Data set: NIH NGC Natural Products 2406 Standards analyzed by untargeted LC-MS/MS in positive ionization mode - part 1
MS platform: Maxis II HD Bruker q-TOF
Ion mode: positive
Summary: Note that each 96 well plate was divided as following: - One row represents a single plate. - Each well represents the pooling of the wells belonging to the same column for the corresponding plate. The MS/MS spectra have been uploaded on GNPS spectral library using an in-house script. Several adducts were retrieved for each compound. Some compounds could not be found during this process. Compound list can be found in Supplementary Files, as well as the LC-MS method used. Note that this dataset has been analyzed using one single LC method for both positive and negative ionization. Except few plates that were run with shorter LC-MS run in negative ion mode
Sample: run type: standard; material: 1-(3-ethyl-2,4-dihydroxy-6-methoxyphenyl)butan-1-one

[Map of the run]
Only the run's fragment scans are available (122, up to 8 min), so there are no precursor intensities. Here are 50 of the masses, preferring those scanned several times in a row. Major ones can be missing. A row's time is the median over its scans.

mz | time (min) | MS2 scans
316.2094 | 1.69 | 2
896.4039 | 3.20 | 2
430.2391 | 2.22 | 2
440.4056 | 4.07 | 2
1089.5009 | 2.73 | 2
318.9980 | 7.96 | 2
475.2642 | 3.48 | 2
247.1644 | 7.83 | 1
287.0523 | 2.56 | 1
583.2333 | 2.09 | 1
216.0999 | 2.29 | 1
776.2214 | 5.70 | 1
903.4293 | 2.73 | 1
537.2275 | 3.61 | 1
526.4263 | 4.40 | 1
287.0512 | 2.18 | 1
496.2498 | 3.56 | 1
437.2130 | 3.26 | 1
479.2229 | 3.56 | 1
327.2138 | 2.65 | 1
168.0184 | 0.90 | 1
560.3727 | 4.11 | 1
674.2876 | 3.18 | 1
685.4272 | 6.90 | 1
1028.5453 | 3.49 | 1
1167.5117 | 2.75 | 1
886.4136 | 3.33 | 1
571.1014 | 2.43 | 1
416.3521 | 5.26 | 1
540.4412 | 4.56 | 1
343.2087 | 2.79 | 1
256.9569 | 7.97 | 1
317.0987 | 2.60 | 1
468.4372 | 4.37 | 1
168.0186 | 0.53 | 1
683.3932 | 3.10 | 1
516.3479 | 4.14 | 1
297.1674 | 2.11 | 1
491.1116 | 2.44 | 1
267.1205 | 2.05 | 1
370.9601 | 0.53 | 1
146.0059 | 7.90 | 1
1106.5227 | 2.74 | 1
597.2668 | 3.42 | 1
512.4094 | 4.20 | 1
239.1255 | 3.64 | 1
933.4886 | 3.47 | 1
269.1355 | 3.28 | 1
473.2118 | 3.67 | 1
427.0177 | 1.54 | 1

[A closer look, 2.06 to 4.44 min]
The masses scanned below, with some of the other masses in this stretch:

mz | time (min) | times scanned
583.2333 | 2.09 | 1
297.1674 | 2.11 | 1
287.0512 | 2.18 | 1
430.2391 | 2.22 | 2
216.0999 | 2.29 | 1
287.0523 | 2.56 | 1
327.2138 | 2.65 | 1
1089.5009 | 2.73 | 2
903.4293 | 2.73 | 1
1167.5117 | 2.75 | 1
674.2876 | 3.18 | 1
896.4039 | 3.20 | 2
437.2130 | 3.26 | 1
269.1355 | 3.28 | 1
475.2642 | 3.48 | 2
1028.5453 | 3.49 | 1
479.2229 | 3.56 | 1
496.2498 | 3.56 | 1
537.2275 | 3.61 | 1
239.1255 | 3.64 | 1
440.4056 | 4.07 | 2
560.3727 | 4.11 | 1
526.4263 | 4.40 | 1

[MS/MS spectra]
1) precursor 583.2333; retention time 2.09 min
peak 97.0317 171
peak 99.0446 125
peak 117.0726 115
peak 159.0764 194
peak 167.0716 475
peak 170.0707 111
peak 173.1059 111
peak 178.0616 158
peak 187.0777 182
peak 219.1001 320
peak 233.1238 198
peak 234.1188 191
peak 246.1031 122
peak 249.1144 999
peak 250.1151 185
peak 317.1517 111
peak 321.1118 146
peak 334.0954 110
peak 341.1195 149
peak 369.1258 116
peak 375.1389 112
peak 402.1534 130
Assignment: Tentatively Lyoniresinol 9'-glucoside, COc1cc(C2c3c(cc(OC)c(O)c3OC)CC(CO)C2COC2OC(CO)C(O)C(O)C2O)cc(OC)c1O or a related isomer (C28H38O13, [M+H]+). Confidence 0.57.
Assigned peaks: 99.0446: C5H7O2+; 167.0716: C9H11O3+; 219.1001: C13H15O3+; 249.1144: C14H17O4+; 317.1517: C22H21O2+; 341.1195: C16H21O8+

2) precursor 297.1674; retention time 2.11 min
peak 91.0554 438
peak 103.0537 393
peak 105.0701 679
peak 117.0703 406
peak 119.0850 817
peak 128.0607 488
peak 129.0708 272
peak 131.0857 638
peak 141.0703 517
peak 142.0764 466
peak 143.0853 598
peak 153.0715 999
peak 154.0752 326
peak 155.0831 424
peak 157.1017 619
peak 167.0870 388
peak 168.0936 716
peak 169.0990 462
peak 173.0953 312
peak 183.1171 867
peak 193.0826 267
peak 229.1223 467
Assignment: Ion C16H25O5+, likely [M+H]+ of C16H24O5; structure open. Confidence 0.87.
Assigned peaks: 91.0554: C7H7+; 103.0537: C8H7+ loss of C8H18O5; 105.0701: C8H9+ loss of C8H16O5; 117.0703: C9H9+ loss of C7H16O5; 119.0850: C9H11+ loss of C7H14O5; 129.0708: C10H9+; 131.0857: C10H11+ loss of C6H14O5; 141.0703: C11H9+; 143.0853: C11H11+; 153.0715: C12H9+; 157.1017: C12H13+; 167.0870: C13H11+; 183.1171: C14H15+; 229.1223: C15H17O2+
Ranked candidates for C16H24O5 [M+H]+: C=CC1(C)CC(O)C(C(=C)C(=O)OC)C(O)C1C(=C)CO 0.10; none of these 0.90

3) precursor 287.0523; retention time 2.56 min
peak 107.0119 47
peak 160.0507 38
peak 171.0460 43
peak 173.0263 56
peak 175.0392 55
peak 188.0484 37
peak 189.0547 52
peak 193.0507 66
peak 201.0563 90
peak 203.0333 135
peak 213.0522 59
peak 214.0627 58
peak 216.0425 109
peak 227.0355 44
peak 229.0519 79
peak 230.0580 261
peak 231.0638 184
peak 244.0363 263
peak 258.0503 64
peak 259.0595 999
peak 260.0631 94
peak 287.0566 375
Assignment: Best ion formula, uncertain: C15H11O6+. Confidence 0.90.
Assigned peaks: 171.0460: C11H7O2+ loss of C4H4O4; 175.0392: C10H7O3+ loss of C5H4O3; 189.0547: C11H9O3+ loss of C4H2O3; 201.0563: C12H9O3+ loss of C3H2O3; 203.0333: C11H7O4+ loss of C4H4O2; 213.0522: C13H9O3+ loss of C2H2O3; 227.0355: C13H7O4+ loss of C2H4O2; 229.0519: C13H9O4+ loss of C2H2O2; 231.0638: C13H11O4+ loss of C2O2; 259.0595: C14H11O5+ loss of CO; 287.0566: precursor

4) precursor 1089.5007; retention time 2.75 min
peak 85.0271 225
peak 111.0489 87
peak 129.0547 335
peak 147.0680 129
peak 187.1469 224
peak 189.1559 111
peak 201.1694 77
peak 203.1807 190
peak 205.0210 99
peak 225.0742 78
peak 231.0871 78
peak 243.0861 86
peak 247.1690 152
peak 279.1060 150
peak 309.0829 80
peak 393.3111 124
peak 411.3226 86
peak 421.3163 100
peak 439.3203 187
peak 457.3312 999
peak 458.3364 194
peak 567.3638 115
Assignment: Likely 3-GluA-28-Xyl(1-4)Rha(1-2)Ara Medicagenic acid (NMR), CC1OC(OC2C(OC(=O)C34CCC(C)(C)CC3C3=CCC5C6(C)CC(O)C(OC7OC(C(=O)O)C(O)C(O)C7O)C(C)(C(=O)O)C6CCC5(C)C3(C)CC4)OCC(O)C2O)C(O)C(O)C1OC1OCC(O)C(O)C1O or a close isomer (C52H80O24, [M+H]+). Confidence 0.78.
Assigned peaks: 85.0271: C4H5O2+; 129.0547: C6H9O3+; 187.1469: C14H19+; 203.1807: C15H23+; 225.0742: C11H13O5+; 231.0871: C10H15O6+; 243.0861: C11H15O6+; 247.1690: C16H23O2+; 279.1060: C11H19O8+; 309.0829: C11H17O10+; 393.3111: C28H41O+; 411.3226: C28H43O2+; 421.3163: C22H45O7+; 439.3203: C29H43O3+; 457.3312: C29H45O4+

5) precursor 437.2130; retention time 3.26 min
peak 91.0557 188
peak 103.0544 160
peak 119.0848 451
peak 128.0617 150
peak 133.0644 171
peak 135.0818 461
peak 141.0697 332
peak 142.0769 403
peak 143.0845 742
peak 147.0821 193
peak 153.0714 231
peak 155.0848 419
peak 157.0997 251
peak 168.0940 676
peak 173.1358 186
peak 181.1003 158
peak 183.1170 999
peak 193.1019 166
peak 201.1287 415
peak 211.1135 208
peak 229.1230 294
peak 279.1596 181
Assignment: Ion C23H33O8+, likely [M+H]+ of C23H32O8; structure open. Confidence 0.91.
Assigned peaks: 91.0557: C7H7+; 103.0544: C8H7+; 119.0848: C9H11+; 133.0644: C9H9O+; 135.0818: C9H11O+; 141.0697: C11H9+; 143.0845: C11H11+; 147.0821: C10H11O+; 153.0714: C12H9+; 155.0848: C12H11+; 157.0997: C12H13+; 181.1003: C14H13+; 183.1170: C14H15+; 193.1019: C15H13+; 201.1287: C14H17O+; 211.1135: C15H15O+; 229.1230: C15H17O2+; 279.1596: C16H23O4+ loss of C7H10O4

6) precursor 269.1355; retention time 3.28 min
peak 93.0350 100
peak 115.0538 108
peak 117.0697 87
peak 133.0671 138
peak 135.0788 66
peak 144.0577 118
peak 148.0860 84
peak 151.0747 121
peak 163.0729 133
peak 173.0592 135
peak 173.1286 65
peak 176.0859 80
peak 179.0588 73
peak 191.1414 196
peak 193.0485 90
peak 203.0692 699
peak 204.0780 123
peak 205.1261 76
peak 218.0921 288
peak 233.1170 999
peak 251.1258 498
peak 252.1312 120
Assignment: Best ion formula, uncertain: C14H21O5+. Confidence 0.55.
Assigned peaks: 93.0350: C6H5O+ loss of C8H16O4; 115.0538: C9H7+; 117.0697: C9H9+ loss of C5H12O5; 135.0788: C9H11O+ loss of C5H10O4; 151.0747: C9H11O2+ loss of C5H10O3; 173.0592: C11H9O2+; 191.1414: C13H19O+ loss of CH2O4; 203.0692: C12H11O3+; 233.1170: C14H17O3+ loss of 2 H2O; 251.1258: C14H19O4+ loss of H2O
Ranked candidates for C14H20O5 [M+H]+: CCCC(=O)c1c(OC)cc(OC)c(CCO)c1O 0.23; none of these 0.77

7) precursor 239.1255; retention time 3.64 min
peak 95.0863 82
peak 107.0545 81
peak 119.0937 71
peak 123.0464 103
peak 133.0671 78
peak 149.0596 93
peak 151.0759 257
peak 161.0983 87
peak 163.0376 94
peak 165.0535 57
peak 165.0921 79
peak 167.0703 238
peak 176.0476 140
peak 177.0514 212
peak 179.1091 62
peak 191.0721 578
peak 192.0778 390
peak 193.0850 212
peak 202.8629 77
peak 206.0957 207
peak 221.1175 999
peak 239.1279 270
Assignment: Best ion formula, uncertain: C13H19O4+. Confidence 0.88.
Assigned peaks: 95.0863: C7H11+ loss of C6H8O4; 149.0596: C9H9O2+ loss of C4H10O2; 151.0759: C9H11O2+ loss of C4H8O2; 165.0535: C9H9O3+ loss of C4H10O; 165.0921: C10H13O2+ loss of C3H6O2; 167.0703: C9H11O3+ loss of C4H8O; 191.0721: C11H11O3+; 193.0850: C11H13O3+ loss of C2H6O; 221.1175: C13H17O3+ loss of H2O; 239.1279: precursor

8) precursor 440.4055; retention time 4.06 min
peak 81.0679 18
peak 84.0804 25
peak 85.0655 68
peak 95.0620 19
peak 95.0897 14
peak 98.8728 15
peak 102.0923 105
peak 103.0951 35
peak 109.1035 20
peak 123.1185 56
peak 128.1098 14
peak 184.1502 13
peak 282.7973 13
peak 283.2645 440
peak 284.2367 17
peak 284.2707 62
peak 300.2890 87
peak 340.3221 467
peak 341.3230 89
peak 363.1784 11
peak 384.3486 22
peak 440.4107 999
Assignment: Ion C27H54NO3+, likely [M+H]+ of C27H53NO3; structure open. Confidence 0.93.
Assigned peaks: 84.0804: C5H10N+; 85.0655: C5H9O+; 102.0923: C5H12NO+; 123.1185: C9H15+; 283.2645: C18H35O2+ loss of C9H19NO; 300.2890: C18H38NO2+ loss of C9H16O; 340.3221: C21H42NO2+ loss of C6H12O; 384.3486: C23H46NO3+ loss of C4H8; 440.4107: precursor
Ranked candidates for C27H53NO3 [M+H]+: CCCCCCCCCCCCCCCC(=O)OCCN1C(C)(C)CC(O)CC1(C)C (in silico) 0.20; none of these 0.80

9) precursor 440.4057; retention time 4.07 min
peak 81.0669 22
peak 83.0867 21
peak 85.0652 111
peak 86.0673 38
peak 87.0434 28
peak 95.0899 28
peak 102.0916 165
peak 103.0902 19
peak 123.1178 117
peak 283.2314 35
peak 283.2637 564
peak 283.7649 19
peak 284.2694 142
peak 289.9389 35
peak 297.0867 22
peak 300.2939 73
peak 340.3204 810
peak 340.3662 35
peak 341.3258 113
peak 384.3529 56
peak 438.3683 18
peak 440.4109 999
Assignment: Ion C27H54NO3+, likely [M+H]+ of C27H53NO3; structure open. Confidence 0.94.
Assigned peaks: 85.0652: C5H9O+; 102.0916: C5H12NO+; 123.1178: C9H15+; 283.2637: C18H35O2+ loss of C9H19NO; 340.3204: C21H42NO2+ loss of C6H12O; 440.4109: precursor
Ranked candidates for C27H53NO3 [M+H]+: CCCCCCCCCCCCCCCC(=O)OCCN1C(C)(C)CC(O)CC1(C)C (in silico) 0.21; none of these 0.79

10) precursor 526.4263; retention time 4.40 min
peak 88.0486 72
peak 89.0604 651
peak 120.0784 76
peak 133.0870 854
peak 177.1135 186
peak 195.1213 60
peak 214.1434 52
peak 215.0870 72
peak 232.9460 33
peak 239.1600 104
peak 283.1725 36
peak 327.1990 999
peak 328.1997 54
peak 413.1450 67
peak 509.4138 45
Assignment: Ion C27H60NO8+, likely [M+NH4]+ of C27H56O8; structure open. Confidence 0.96.
Assigned peaks: 195.1213: C8H19O5+; 214.1434: C11H20NO3+; 327.1990: C14H31O8+ loss of C13H29N
Ranked candidates for C27H56O8 [M+NH4]+: CCCCCCCCCCCCCOCCOCCOCCOCCOCCOCCOCCO 0.19; CCCCCCCCCCCC(C)OCCOCCOCCOCCOCCOCCOCCO (in silico) 0.10; none of these 0.71

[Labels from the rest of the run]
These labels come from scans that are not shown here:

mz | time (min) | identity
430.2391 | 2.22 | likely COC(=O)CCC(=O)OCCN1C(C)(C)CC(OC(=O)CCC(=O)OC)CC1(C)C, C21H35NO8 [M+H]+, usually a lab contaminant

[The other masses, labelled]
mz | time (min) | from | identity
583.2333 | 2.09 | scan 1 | tentatively Lyoniresinol 9'-glucoside or an isomer, C28H38O13 [M+H]+
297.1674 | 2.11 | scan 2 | probably C16H24O5 [M+H]+
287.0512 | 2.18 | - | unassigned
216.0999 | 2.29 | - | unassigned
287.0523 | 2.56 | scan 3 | tentatively C15H11O6+
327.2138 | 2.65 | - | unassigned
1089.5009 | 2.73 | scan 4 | likely 3-GluA-28-Xyl(1-4)Rha(1-2)Ara Medicagenic acid (NMR) or an isomer, C52H80O24 [M+H]+
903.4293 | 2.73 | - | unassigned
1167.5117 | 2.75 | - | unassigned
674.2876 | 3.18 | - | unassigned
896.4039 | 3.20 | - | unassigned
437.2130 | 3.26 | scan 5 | probably C23H32O8 [M+H]+
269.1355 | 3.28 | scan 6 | tentatively C14H21O5+
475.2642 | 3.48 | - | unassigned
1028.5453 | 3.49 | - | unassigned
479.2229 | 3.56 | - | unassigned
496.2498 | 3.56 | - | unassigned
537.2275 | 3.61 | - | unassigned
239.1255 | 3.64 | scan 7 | tentatively C13H19O4+
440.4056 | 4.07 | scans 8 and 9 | probably C27H53NO3 [M+H]+
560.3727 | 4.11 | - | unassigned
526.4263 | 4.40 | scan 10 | probably C27H56O8 [M+NH4]+